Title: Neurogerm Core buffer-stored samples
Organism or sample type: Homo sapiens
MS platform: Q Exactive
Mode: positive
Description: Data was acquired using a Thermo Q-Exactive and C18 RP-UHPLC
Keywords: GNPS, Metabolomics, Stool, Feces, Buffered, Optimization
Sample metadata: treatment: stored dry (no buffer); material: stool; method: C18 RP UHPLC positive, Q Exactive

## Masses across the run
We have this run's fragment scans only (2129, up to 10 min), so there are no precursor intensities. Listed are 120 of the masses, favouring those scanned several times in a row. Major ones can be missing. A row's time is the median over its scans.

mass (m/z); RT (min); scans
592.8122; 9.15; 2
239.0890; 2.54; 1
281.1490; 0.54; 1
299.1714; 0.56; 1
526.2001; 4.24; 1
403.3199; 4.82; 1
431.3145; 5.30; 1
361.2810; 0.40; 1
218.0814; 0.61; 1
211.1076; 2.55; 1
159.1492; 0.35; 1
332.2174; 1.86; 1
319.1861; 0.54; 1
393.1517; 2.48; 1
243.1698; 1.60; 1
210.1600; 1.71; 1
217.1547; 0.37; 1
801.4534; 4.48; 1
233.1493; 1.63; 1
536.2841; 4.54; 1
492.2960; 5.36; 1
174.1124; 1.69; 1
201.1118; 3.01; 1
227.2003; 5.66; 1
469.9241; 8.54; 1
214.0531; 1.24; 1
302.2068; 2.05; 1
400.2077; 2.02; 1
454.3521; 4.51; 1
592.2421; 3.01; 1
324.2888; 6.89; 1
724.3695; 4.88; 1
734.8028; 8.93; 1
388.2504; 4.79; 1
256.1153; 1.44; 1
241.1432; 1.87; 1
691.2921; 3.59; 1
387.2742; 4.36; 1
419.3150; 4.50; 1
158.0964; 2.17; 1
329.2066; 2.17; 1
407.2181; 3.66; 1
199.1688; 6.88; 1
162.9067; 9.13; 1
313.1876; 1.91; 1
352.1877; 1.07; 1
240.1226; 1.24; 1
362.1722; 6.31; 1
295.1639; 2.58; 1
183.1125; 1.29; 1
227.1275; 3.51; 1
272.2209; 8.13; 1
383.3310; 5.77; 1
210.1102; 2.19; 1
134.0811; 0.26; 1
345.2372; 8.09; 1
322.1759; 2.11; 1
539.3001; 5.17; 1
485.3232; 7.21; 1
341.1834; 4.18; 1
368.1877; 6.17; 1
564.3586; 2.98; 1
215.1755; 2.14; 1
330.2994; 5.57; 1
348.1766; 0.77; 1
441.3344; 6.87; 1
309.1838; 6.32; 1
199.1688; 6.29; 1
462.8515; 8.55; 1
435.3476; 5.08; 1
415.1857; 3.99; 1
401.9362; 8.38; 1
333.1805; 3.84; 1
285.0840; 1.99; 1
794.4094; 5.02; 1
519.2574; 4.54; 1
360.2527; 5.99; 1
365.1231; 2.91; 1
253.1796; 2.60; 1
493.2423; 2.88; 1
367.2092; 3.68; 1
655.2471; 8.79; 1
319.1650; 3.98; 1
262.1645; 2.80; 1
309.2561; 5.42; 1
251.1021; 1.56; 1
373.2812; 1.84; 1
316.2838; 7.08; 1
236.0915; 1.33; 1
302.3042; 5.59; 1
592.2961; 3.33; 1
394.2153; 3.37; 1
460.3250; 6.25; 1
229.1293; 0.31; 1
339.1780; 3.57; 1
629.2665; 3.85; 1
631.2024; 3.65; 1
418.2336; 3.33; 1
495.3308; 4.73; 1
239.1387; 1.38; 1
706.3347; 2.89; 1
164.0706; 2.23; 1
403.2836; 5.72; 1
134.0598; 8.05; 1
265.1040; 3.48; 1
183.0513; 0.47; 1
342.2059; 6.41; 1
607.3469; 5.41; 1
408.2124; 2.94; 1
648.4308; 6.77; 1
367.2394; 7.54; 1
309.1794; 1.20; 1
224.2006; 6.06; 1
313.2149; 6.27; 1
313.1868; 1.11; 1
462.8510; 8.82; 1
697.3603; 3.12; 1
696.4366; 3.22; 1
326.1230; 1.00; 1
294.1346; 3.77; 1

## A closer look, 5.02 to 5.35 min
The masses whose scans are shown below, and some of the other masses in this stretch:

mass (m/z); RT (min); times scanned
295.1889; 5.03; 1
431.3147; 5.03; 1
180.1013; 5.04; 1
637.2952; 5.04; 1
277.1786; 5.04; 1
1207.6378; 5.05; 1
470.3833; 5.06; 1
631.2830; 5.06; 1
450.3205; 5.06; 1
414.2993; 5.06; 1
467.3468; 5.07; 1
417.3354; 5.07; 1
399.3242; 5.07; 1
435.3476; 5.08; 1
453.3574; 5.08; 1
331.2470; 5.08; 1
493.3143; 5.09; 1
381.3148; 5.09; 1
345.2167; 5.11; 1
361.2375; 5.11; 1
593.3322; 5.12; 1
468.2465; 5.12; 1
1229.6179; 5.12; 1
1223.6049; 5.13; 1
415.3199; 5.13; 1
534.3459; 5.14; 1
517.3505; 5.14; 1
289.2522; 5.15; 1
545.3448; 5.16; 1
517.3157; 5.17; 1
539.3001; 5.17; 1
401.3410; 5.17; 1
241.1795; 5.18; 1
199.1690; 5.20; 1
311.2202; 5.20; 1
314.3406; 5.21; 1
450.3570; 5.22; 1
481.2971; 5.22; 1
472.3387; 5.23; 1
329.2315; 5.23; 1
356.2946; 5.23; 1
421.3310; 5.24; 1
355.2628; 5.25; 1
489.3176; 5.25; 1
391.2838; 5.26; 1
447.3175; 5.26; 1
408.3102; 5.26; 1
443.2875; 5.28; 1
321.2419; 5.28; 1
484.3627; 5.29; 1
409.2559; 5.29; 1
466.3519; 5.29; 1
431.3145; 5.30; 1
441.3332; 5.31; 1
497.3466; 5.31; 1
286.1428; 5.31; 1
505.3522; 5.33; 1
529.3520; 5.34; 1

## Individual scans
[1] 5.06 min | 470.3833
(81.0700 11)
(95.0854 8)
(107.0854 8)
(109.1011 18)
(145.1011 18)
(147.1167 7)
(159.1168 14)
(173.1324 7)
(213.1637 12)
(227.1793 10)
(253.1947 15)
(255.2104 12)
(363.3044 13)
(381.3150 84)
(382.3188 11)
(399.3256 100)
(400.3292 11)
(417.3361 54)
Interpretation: C27H52NO5+; most likely C27H48O5 as [M+NH4]+. No structure assigned. Likely class: Steroids and steroid derivatives.
Candidates for C27H48O5 [M+NH4]+, with the chance of each: 5beta-Bufol, CC(CCCC(C)(O)CO)C1CCC2C3C(O)CC4CC(O)CCC4(C)C3CC(O)C12C, p=14%; 5b-Cholestane-3a,7a,12a,24,25-pentol, CC(CCC(O)C(C)(C)O)C1CCC2C3C(O)CC4CC(O)CCC4(C)C3CC(O)C12C, p=8%; 5b-Cholestane-3a,7a,12a,23R,25-pentol, CC(CC(O)CC(C)(C)O)C1CCC2C3C(O)CC4CC(O)CCC4(C)C3CC(O)C12C, p=5%; 5beta-cholestane-3alpha,7alpha,12alpha,24,26-pentol, CC(CO)C(O)CCC(C)C1CCC2C3C(O)CC4CC(O)CCC4(C)C3CC(O)C12C, p=4%; something else, p=69%
Peak assignments: 417.3361 C27H45O3+; 399.3256 C27H43O2+; 381.3150 C27H41O+; 255.2104 C19H27+; 253.1947 C19H25+; 227.1793 C17H23+; 213.1637 C16H21+; 173.1324 C13H17+; 159.1168 C12H15+; 147.1167 C11H15+; 145.1011 C11H13+; 109.1011 C8H13+; 107.0854 C8H11+; 95.0854 C7H11+; 81.0700 C6H9+

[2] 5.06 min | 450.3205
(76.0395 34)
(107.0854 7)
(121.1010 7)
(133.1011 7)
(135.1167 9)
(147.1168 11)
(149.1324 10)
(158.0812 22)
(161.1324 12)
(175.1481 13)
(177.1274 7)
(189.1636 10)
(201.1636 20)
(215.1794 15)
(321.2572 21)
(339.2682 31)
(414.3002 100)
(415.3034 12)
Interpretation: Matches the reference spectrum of Glycoursodeoxycholic acid. Formula C26H43NO5, ion [M+H]+, structure C(NC(=O)CCC(C)C1CCC2C3C(O)CC4CC(O)CCC4(C)C3CCC12C)C(=O)O. Could also be glycodeoxycholic acid (CC(CCC(=O)NCC(=O)O)C1CCC2C3CCC4CC(O)CCC4(C)C3CC(O)C12C). Class: Steroids and steroid derivatives.
Peak assignments: 414.3002 C26H40NO3+; 339.2682 C24H35O+; 321.2572 C24H33+; 215.1794 C16H23+; 201.1636 C15H21+; 189.1636 C14H21+; 177.1274 C12H17O+; 175.1481 C13H19+; 161.1324 C12H17+; 158.0812 C7H12NO3+; 149.1324 C11H17+; 147.1168 C11H15+; 135.1167 C10H15+; 133.1011 C10H13+; 121.1010 C9H13+; 107.0854 C8H11+; 76.0395 C2H6NO2+

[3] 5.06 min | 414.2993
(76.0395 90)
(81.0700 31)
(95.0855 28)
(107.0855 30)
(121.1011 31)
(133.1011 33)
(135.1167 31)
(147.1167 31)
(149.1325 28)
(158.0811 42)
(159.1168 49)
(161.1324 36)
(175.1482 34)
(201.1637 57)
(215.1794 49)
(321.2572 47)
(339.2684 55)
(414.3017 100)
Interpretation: Elutes with scan 2, and together they fit one molecule, C26H43NO5, as [M+H]+ there and [M+H-2H2O]+ here. The ion is then C26H40NO3+.
Peak assignments: 414.3017 C26H40NO3+ (precursor); 339.2684 C24H35O+; 321.2572 C24H33+; 215.1794 C16H23+; 201.1637 C15H21+; 175.1482 C13H19+; 161.1324 C12H17+; 159.1168 C12H15+; 158.0811 C7H12NO3+; 149.1325 C11H17+; 147.1167 C11H15+; 135.1167 C10H15+; 133.1011 C10H13+; 121.1011 C9H13+; 107.0855 C8H11+; 95.0855 C7H11+; 81.0700 C6H9+; 76.0395 C2H6NO2+

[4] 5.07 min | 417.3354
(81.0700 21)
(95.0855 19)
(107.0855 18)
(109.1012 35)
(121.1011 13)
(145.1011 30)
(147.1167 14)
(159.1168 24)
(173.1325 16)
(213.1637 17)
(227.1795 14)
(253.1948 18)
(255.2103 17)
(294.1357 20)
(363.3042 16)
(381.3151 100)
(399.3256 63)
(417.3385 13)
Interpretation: Appears at about the same time as scan 1, and together they fit one molecule, C27H48O5, as [M+NH4]+ there and [M+H-2H2O]+ here. The ion is then C27H45O3+.
Peak assignments: 417.3385 C27H45O3+ (precursor); 399.3256 C27H43O2+; 381.3151 C27H41O+; 363.3042 C27H39+; 255.2103 C19H27+; 227.1795 C17H23+; 213.1637 C16H21+; 173.1325 C13H17+; 159.1168 C12H15+; 147.1167 C11H15+; 145.1011 C11H13+; 121.1011 C9H13+; 109.1012 C8H13+; 107.0855 C8H11+; 95.0855 C7H11+; 81.0700 C6H9+

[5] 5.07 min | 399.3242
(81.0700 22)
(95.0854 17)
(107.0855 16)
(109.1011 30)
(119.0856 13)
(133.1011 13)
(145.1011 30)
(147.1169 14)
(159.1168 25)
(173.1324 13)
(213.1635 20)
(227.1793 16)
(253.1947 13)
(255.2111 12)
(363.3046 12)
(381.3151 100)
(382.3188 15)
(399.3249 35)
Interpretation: Level 3: related to the [M+H]+ ion of a known compound, CC(C)CCCC(C)C1CCC2C3CC4OC45CC(O)CCC5(C)C3CCC12C, with -H4 (-4.0313 Da). 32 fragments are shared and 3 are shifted. So [M+H]+ of C27H42O2. Likely change: four fewer hydrogens (two more double bonds or rings). The link is tentative.
Peak assignments: 399.3249 C27H43O2+ (precursor); 381.3151 C27H41O+; 363.3046 C27H39+; 255.2111 C19H27+; 227.1793 C17H23+; 213.1635 C16H21+; 173.1324 C13H17+; 159.1168 C12H15+; 147.1169 C11H15+; 145.1011 C11H13+; 133.1011 C10H13+; 119.0856 C9H11+; 109.1011 C8H13+; 107.0855 C8H11+; 95.0854 C7H11+; 81.0700 C6H9+

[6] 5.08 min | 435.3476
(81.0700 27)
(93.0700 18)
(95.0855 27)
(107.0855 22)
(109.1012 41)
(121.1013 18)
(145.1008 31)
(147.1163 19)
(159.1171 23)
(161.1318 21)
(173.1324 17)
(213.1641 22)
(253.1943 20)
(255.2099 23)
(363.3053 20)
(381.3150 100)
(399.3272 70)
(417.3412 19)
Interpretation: Appears at about the same time as scan 1, and the two masses fit one molecule, C27H48O5, as [M+NH4]+ there and [M+H-H2O]+ here. That would make the ion C27H47O4+.
Peak assignments: 399.3272 C27H43O2+; 381.3150 C27H41O+; 363.3053 C27H39+; 213.1641 C16H21+; 173.1324 C13H17+; 161.1318 C12H17+; 159.1171 C12H15+; 147.1163 C11H15+; 145.1008 C11H13+; 121.1013 C9H13+; 109.1012 C8H13+; 107.0855 C8H11+; 95.0855 C7H11+; 93.0700 C7H9+; 81.0700 C6H9+

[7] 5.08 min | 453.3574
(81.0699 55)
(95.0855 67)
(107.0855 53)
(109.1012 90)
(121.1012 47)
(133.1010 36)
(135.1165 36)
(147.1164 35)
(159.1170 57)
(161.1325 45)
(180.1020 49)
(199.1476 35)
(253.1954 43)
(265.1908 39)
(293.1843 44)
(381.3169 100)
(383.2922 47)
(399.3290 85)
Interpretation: Appears at about the same time as scan 1, and the two masses fit one molecule, C27H48O5, as [M+NH4]+ there and [M+H]+ here. Tentatively 5beta-Bufol, CC(CCCC(C)(O)CO)C1CCC2C3C(O)CC4CC(O)CCC4(C)C3CC(O)C12C or a related isomer (C27H48O5, [M+H]+). Likely class: Steroids and steroid derivatives.
Peak assignments: 381.3169 C27H41O+; 199.1476 C15H19+; 161.1325 C12H17+; 159.1170 C12H15+; 147.1164 C11H15+; 135.1165 C10H15+; 133.1010 C10H13+; 121.1012 C9H13+; 109.1012 C8H13+; 107.0855 C8H11+; 95.0855 C7H11+; 81.0699 C6H9+

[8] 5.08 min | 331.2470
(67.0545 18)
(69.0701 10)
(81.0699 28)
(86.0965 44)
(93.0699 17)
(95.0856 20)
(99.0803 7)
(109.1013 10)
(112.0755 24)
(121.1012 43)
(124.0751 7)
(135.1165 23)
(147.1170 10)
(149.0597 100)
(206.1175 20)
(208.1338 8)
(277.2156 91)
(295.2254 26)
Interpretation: Losses from the precursor: 2 H2O to 295.2254, 3 H2O to 277.2156. Fragments with one fitting formula: 147.1170 C11H15+, 135.1165 C10H15+, 121.1012 C9H13+, 109.1013 C8H13+, 95.0856 C7H11+, 93.0699 C7H9+, 86.0965 C5H12N+, 81.0699 C6H9+, 69.0701 C5H9+, 67.0545 C5H7+. Often a marker: 86.0965 (leucine or isoleucine immonium); isomers are possible. No confident formula. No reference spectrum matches.

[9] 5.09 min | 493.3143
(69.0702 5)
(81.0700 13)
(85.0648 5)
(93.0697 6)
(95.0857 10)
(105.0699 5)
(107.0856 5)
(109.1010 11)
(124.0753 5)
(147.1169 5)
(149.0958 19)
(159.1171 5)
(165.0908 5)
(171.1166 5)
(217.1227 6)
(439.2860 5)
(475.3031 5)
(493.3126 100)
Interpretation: The ion is best explained as C28H45O7+.
Peak assignments: 493.3126 C28H45O7+ (precursor); 475.3031 C28H43O6+; 439.2860 C28H39O4+; 217.1227 C14H17O2+; 171.1166 C13H15+; 165.0908 C10H13O2+; 159.1171 C12H15+; 149.0958 C10H13O+; 147.1169 C11H15+; 109.1010 C8H13+; 107.0856 C8H11+; 105.0699 C8H9+; 95.0857 C7H11+; 93.0697 C7H9+; 85.0648 C5H9O+; 81.0700 C6H9+; 69.0702 C5H9+

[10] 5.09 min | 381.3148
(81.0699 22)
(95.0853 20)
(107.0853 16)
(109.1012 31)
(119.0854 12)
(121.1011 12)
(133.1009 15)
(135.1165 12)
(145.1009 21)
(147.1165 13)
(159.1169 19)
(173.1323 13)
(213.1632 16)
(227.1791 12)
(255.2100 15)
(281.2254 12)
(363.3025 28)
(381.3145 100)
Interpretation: Elutes with scan 5, and the two masses fit one molecule, C27H42O2, as [M+H]+ there and [M+H-H2O]+ here. That would make the ion C27H41O+.
Peak assignments: 381.3145 C27H41O+ (precursor); 281.2254 C21H29+; 255.2100 C19H27+; 227.1791 C17H23+; 213.1632 C16H21+; 173.1323 C13H17+; 159.1169 C12H15+; 147.1165 C11H15+; 145.1009 C11H13+; 135.1165 C10H15+; 133.1009 C10H13+; 121.1011 C9H13+; 119.0854 C9H11+; 109.1012 C8H13+; 107.0853 C8H11+; 95.0853 C7H11+; 81.0699 C6H9+

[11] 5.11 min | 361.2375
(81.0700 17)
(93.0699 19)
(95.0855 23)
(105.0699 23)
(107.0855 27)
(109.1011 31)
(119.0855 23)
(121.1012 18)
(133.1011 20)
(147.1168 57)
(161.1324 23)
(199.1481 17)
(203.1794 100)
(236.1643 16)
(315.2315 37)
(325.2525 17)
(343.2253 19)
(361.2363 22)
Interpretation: Ion formula C22H33O4+; adduct and structure open.
Peak assignments: 361.2363 C22H33O4+ (precursor); 343.2253 C22H31O3+; 315.2315 C21H31O2+; 203.1794 C15H23+; 199.1481 C15H19+; 161.1324 C12H17+; 147.1168 C11H15+; 133.1011 C10H13+; 121.1012 C9H13+; 119.0855 C9H11+; 109.1011 C8H13+; 107.0855 C8H11+; 105.0699 C8H9+; 95.0855 C7H11+; 93.0699 C7H9+; 81.0700 C6H9+

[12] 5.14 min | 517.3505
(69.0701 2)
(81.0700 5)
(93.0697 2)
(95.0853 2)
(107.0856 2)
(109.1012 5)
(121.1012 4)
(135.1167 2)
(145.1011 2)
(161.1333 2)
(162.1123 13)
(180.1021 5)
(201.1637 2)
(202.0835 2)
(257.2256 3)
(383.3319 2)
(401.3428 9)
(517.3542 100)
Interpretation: Fragments with one fitting formula: 161.1333 C12H17+, 145.1011 C11H13+, 135.1167 C10H15+, 121.1012 C9H13+, 109.1012 C8H13+, 107.0856 C8H11+, 95.0853 C7H11+, 93.0697 C7H9+, 81.0700 C6H9+, 69.0701 C5H9+. No confident formula. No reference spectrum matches.

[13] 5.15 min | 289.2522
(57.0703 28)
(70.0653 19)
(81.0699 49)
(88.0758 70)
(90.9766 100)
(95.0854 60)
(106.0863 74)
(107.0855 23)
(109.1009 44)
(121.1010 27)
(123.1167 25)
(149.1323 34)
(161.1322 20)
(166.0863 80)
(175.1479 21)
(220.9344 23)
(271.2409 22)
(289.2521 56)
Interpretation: Losses from the precursor: H2O to 271.2409. Fragments with one fitting formula: 161.1322 C12H17+, 149.1323 C11H17+, 123.1167 C9H15+, 121.1010 C9H13+, 109.1009 C8H13+, 107.0855 C8H11+, 95.0854 C7H11+, 88.0758 C4H10NO+, 81.0699 C6H9+, 70.0653 C4H8N+, 57.0703 C4H9+. Often a marker: 70.0653 (proline immonium); isomers are possible. No confident formula. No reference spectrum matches.

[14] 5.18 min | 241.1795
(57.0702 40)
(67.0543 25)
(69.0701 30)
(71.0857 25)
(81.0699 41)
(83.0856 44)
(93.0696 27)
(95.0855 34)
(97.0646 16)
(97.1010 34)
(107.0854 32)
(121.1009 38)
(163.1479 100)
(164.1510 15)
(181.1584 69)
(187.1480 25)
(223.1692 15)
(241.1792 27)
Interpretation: Ion formula C14H25O3+; adduct and structure open.
Peak assignments: 241.1792 C14H25O3+ (precursor); 223.1692 C14H23O2+; 187.1480 C14H19+; 181.1584 C12H21O+; 163.1479 C12H19+; 121.1009 C9H13+; 107.0854 C8H11+; 97.1010 C7H13+; 97.0646 C6H9O+; 95.0855 C7H11+; 93.0696 C7H9+; 83.0856 C6H11+; 81.0699 C6H9+; 71.0857 C5H11+; 69.0701 C5H9+; 67.0543 C5H7+; 57.0702 C4H9+

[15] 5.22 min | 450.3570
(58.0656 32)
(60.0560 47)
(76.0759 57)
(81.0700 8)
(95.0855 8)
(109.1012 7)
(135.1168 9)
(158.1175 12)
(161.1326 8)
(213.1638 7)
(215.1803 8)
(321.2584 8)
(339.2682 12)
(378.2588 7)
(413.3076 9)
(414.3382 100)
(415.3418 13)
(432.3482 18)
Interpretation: Ion formula C27H48NO4+; adduct and structure open. Likely class: Steroids and steroid derivatives.
Peak assignments: 432.3482 C27H46NO3+; 414.3382 C27H44NO2+; 339.2682 C24H35O+; 321.2584 C24H33+; 215.1803 C16H23+; 213.1638 C16H21+; 161.1326 C12H17+; 158.1175 C8H16NO2+; 135.1168 C10H15+; 109.1012 C8H13+; 95.0855 C7H11+; 81.0700 C6H9+; 76.0759 C3H10NO+; 58.0656 C3H8N+

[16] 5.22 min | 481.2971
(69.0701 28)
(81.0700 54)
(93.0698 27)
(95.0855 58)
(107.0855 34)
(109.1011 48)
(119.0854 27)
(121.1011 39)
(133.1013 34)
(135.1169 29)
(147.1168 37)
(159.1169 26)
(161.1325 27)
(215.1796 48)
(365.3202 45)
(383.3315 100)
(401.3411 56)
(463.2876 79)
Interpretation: Ion formula C27H45O5S+; adduct and structure open. Likely class: Steroids and steroid derivatives.
Peak assignments: 463.2876 C27H43O4S+; 401.3411 C27H45O2+; 383.3315 C27H43O+; 215.1796 C16H23+; 161.1325 C12H17+; 159.1169 C12H15+; 147.1168 C11H15+; 135.1169 C10H15+; 133.1013 C10H13+; 121.1011 C9H13+; 119.0854 C9H11+; 109.1011 C8H13+; 107.0855 C8H11+; 95.0855 C7H11+; 93.0698 C7H9+; 81.0700 C6H9+; 69.0701 C5H9+

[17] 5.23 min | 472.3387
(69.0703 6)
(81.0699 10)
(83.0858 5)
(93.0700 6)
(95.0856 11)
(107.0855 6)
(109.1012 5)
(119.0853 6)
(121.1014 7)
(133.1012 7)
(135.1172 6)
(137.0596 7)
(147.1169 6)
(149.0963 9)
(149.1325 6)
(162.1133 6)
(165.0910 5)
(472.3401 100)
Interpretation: Tentative composition C29H46NO4+. The call may need more than this one scan.
Peak assignments: 472.3401 C29H46NO4+ (precursor); 165.0910 C10H13O2+; 162.1133 C7H16NO3+; 149.1325 C11H17+; 149.0963 C10H13O+; 147.1169 C11H15+; 137.0596 C8H9O2+; 135.1172 C10H15+; 133.1012 C10H13+; 121.1014 C9H13+; 119.0853 C9H11+; 109.1012 C8H13+; 107.0855 C8H11+; 95.0856 C7H11+; 93.0700 C7H9+; 83.0858 C6H11+; 81.0699 C6H9+; 69.0703 C5H9+

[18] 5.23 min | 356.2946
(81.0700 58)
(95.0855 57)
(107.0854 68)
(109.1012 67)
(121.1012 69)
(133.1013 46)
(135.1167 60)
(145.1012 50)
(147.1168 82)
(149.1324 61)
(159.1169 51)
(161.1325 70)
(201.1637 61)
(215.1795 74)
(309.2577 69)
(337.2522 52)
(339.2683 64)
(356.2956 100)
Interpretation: Formula C24H37NO ([M+H]+), rings plus double bonds: 7. No structure assigned.
Peak assignments: 356.2956 C24H38NO+ (precursor); 339.2683 C24H35O+; 309.2577 C23H33+; 215.1795 C16H23+; 201.1637 C15H21+; 161.1325 C12H17+; 159.1169 C12H15+; 149.1324 C11H17+; 147.1168 C11H15+; 145.1012 C11H13+; 135.1167 C10H15+; 133.1013 C10H13+; 121.1012 C9H13+; 109.1012 C8H13+; 107.0854 C8H11+; 95.0855 C7H11+; 81.0700 C6H9+

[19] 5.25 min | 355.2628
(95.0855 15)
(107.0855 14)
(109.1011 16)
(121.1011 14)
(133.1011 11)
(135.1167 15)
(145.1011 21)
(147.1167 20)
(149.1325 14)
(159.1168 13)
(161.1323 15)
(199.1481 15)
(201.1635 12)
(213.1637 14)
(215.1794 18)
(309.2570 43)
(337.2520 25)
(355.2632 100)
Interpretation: Ion formula C24H35O2+; adduct and structure open. Likely class: Steroids and steroid derivatives. May be an in-source fragment.
Peak assignments: 355.2632 C24H35O2+ (precursor); 337.2520 C24H33O+; 309.2570 C23H33+; 215.1794 C16H23+; 213.1637 C16H21+; 201.1635 C15H21+; 199.1481 C15H19+; 161.1323 C12H17+; 159.1168 C12H15+; 149.1325 C11H17+; 147.1167 C11H15+; 145.1011 C11H13+; 135.1167 C10H15+; 133.1011 C10H13+; 121.1011 C9H13+; 109.1011 C8H13+; 107.0855 C8H11+; 95.0855 C7H11+

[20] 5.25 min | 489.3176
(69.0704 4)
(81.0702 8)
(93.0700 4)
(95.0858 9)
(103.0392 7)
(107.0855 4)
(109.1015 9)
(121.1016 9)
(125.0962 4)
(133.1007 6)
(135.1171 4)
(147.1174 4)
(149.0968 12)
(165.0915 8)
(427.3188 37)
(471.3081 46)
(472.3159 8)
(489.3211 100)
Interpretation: C27H46NaO6+; most likely C27H46O6 as [M+Na]+. No structure assigned.
Peak assignments: 489.3211 C27H46NaO6+ (precursor); 472.3159 C27H45NaO5+•; 471.3081 C27H44NaO5+; 427.3188 C26H44NaO3+; 165.0915 C10H13O2+; 149.0968 C10H13O+; 147.1174 C11H15+; 135.1171 C10H15+; 133.1007 C10H13+; 125.0962 C8H13O+; 121.1016 C9H13+; 109.1015 C8H13+; 107.0855 C8H11+; 103.0392 C4H7O3+; 95.0858 C7H11+; 93.0700 C7H9+; 81.0702 C6H9+; 69.0704 C5H9+

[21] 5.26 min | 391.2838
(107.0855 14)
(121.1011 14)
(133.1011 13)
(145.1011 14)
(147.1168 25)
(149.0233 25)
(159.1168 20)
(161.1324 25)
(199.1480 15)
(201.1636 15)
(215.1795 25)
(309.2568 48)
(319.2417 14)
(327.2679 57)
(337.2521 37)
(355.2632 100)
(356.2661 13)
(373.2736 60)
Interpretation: [M+H]+, C24H38O4, CC(CCC(=O)O)C1CCC2C3CCC4CC(O)CCC4(C)C3CC(=O)C12C, 12-Ketolithocholic acid [level 2] A positional isomer or stereoisomer could give the same spectrum. (Lipids and lipid-like molecules / Steroids and steroid derivatives).
Peak assignments: 373.2736 C24H37O3+; 355.2632 C24H35O2+; 337.2521 C24H33O+; 327.2679 C23H35O+; 319.2417 C24H31+; 309.2568 C23H33+; 215.1795 C16H23+; 201.1636 C15H21+; 199.1480 C15H19+; 161.1324 C12H17+; 159.1168 C12H15+; 147.1168 C11H15+; 145.1011 C11H13+; 133.1011 C10H13+; 121.1011 C9H13+; 107.0855 C8H11+

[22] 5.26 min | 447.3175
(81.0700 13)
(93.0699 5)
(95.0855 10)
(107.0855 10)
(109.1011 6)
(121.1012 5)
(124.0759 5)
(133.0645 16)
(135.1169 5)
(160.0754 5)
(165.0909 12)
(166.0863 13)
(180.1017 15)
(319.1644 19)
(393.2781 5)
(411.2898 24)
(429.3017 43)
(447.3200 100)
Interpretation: Fragments with one fitting formula: 135.1169 C10H15+, 124.0759 C7H10NO+, 121.1012 C9H13+, 109.1011 C8H13+, 107.0855 C8H11+, 95.0855 C7H11+, 93.0699 C7H9+, 81.0700 C6H9+. No confident formula. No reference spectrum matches.

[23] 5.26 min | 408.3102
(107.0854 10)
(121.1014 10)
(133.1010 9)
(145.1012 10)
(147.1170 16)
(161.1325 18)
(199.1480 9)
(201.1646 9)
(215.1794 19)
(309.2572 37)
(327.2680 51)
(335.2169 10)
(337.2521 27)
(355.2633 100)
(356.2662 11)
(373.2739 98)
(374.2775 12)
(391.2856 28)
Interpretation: Ion formula C24H42NO4+; adduct and structure open. Likely class: Steroids and steroid derivatives.
Peak assignments: 391.2856 C24H39O4+; 373.2739 C24H37O3+; 355.2633 C24H35O2+; 337.2521 C24H33O+; 327.2680 C23H35O+; 309.2572 C23H33+; 215.1794 C16H23+; 201.1646 C15H21+; 199.1480 C15H19+; 161.1325 C12H17+; 147.1170 C11H15+; 145.1012 C11H13+; 133.1010 C10H13+; 121.1014 C9H13+; 107.0854 C8H11+

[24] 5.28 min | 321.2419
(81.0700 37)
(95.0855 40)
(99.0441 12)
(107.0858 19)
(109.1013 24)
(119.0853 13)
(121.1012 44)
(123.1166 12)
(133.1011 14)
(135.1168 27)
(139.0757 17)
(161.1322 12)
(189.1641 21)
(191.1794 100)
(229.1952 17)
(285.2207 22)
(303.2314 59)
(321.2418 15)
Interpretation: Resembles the [M+H]+ spectrum of Sclareolide (CC1(C)CCCC2(C)C1CCC1(C)OC(=O)CC12, m/z 251.2006); the precursor differs by +C4H6O. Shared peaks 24, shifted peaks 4. Formula C20H32O3, [M+H]+. The link is tentative.
Peak assignments: 321.2418 C20H33O3+ (precursor); 303.2314 C20H31O2+; 285.2207 C20H29O+; 191.1794 C14H23+; 189.1641 C14H21+; 161.1322 C12H17+; 139.0757 C8H11O2+; 135.1168 C10H15+; 133.1011 C10H13+; 123.1166 C9H15+; 121.1012 C9H13+; 119.0853 C9H11+; 109.1013 C8H13+; 107.0858 C8H11+; 95.0855 C7H11+; 81.0700 C6H9+

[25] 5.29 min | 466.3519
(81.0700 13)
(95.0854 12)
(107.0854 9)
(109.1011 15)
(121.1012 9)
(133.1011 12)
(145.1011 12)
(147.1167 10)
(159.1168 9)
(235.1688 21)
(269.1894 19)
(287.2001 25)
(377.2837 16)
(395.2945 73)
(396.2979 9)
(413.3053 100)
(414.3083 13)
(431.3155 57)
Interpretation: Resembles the [M+NH4]+ spectrum of trihydroxycholestanoic acid (CC(CCCC(C)C1CCC2C3C(O)CC4CC(O)CCC4(C)C3CC(O)C12C)C(=O)O, m/z 468.3684); the precursor differs by -H2. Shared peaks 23, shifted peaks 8. Ion C27H48NO5+, neutral C27H44O5. The link is tentative.
Peak assignments: 431.3155 C27H43O4+; 413.3053 C27H41O3+; 395.2945 C27H39O2+; 377.2837 C27H37O+; 235.1688 C15H23O2+; 159.1168 C12H15+; 147.1167 C11H15+; 145.1011 C11H13+; 133.1011 C10H13+; 121.1012 C9H13+; 109.1011 C8H13+; 107.0854 C8H11+; 95.0854 C7H11+; 81.0700 C6H9+

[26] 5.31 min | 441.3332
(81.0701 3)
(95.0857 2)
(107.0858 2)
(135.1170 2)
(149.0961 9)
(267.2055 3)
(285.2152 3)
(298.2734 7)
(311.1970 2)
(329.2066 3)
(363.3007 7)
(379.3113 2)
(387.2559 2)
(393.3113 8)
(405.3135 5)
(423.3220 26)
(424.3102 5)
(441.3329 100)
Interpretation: Losses from the precursor: H2O to 423.3220, 2 H2O to 405.3135. Tentative formulas, best first: C24H45N2O5+, score 0.86. Top candidate: [M+H]+ of C24H44N2O5. Assuming C24H45N2O5+: assigned ions: 423.3220 C24H43N2O4+, 393.3113 C23H41N2O3+, 363.3007 C22H39N2O2+, 329.2066 C16H29N2O5+, 311.1970 C16H27N2O4+, 298.2734 C18H36NO2+, 267.2055 C15H27N2O2+, 149.0961 C10H13O+, 135.1170 C10H15+, 107.0858 C8H11+, 95.0857 C7H11+, 81.0701 C6H9+. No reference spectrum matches.

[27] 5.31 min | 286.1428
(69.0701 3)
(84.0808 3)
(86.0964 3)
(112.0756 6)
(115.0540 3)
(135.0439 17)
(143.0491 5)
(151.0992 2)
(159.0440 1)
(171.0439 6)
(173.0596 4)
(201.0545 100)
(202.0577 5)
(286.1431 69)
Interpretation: [M+H]+ of Piperine (C17H19NO3); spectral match. O=C(C=CC=Cc1ccc2c(c1)OCO2)N1CCCCC1. Class: Alkaloids and derivatives.
Peak assignments: 286.1431 C17H20NO3+ (precursor); 201.0545 C12H9O3+ (*C(=O)C=CC=Cc1ccc2c(c1)OCO2); 173.0596 C11H9O2+ (*C=CC=Cc1ccc2c(c1)OCO2); 171.0439 C11H7O2+; 159.0440 C10H7O2+; 143.0491 C10H7O+; 135.0439 C8H7O2+; 115.0540 C9H7+; 112.0756 C6H10NO+ (*C(=O)N1CCCCC1); 86.0964 C5H12N+ (*N1CCCCC1); 84.0808 C5H10N+ tetrahydropyridinium (piperidine type)

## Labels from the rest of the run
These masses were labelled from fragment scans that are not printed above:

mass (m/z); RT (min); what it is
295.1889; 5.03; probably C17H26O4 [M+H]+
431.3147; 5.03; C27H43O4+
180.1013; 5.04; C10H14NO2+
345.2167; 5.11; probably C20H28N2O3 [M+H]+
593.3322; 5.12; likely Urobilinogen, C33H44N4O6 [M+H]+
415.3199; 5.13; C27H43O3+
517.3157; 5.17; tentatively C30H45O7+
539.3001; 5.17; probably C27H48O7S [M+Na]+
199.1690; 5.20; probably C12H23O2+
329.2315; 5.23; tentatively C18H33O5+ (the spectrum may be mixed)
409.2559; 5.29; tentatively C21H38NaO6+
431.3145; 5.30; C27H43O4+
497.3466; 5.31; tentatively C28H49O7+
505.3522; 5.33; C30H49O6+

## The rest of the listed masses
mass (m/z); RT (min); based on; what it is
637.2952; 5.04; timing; probably [M+2Na-H]+ of the molecule that gives 593.3322 (likely Urobilinogen)
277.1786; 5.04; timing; probably [M+H-H2O]+ of the molecule that gives 295.1889 (C17H26O4)
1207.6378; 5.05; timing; probably [2M+Na]+ of the molecule that gives 593.3322 (likely Urobilinogen)
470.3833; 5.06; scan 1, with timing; probably [M+NH4]+ of the molecule that gives 453.3574 (tentatively 5beta-Bufol or an isomer)
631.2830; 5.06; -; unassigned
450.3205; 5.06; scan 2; putatively Glycoursodeoxycholic acid or an isomer, C26H43NO5 [M+H]+
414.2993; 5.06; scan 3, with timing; probably [M+H-2H2O]+ of the molecule that gives 450.3205 (putatively Glycoursodeoxycholic acid or an isomer)
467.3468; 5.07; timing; probably [M+NH4]+ of the molecule that gives 450.3205 (putatively Glycoursodeoxycholic acid or an isomer)
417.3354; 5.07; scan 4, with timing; probably [M+H-2H2O]+ of the molecule that gives 453.3574 (tentatively 5beta-Bufol or an isomer)
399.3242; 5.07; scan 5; probably C27H42O2 [M+H]+
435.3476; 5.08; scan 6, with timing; probably [M+H-H2O]+ of the molecule that gives 453.3574 (tentatively 5beta-Bufol or an isomer)
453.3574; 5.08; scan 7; tentatively 5beta-Bufol or an isomer, C27H48O5 [M+H]+
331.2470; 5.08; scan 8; unassigned
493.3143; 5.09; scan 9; C28H45O7+
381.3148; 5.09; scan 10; C27H41O+
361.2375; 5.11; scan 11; C22H33O4+
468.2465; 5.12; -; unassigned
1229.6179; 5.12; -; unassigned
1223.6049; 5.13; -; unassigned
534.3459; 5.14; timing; probably [M+NH4]+ of the molecule that gives 539.3001 (C27H48O7S)
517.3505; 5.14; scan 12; unassigned
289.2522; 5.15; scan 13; unassigned
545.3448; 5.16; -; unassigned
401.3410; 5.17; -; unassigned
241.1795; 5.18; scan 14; C14H25O3+
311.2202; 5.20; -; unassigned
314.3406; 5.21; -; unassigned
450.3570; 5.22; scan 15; C27H48NO4+
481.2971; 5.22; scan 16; C27H45O5S+
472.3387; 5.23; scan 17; tentatively C29H46NO4+
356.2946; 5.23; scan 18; probably C24H37NO [M+H]+
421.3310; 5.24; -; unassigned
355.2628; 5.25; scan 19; C24H35O2+
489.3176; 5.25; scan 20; probably C27H46O6 [M+Na]+
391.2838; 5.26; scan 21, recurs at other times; putatively 12-Ketolithocholic acid, C24H38O4 [M+H]+ (perhaps background, or a peak's tail)
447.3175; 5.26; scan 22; unassigned
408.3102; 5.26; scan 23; C24H42NO4+
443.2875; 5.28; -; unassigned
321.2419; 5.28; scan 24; probably C20H32O3 [M+H]+
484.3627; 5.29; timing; probably [M+NH4]+ of the molecule that gives 489.3176 (C27H46O6)
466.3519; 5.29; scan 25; probably C27H44O5 [M+NH4]+
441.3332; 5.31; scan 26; unassigned
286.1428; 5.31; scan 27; putatively Piperine, C17H19NO3 [M+H]+
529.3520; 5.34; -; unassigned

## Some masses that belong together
- At 5.03 min, 2 masses probably come from one molecule, C17H26O4: 295.1889 [M+H]+ and 277.1786 [M+H-H2O]+.
- At 5.06 min, 3 masses probably come from one molecule, putatively Glycoursodeoxycholic acid or an isomer (C26H43NO5): 450.3205 [M+H]+, 467.3468 [M+NH4]+ and 414.2993 [M+H-2H2O]+.
- At 5.08 min, 4 masses probably come from one molecule, tentatively 5beta-Bufol or an isomer (C27H48O5): 453.3574 [M+H]+, 470.3833 [M+NH4]+, 435.3476 [M+H-H2O]+ and 417.3354 [M+H-2H2O]+.
- At 5.12 min, 3 masses probably come from one molecule, likely Urobilinogen (C33H44N4O6): 593.3322 [M+H]+, 637.2952 [M+2Na-H]+ and 1207.6378 [2M+Na]+.
- At 5.17 min, 2 masses probably come from one molecule, C27H48O7S: 539.3001 [M+Na]+ and 534.3459 [M+NH4]+.
- At 5.25 min, 2 masses probably come from one molecule, C27H46O6: 489.3176 [M+Na]+ and 484.3627 [M+NH4]+.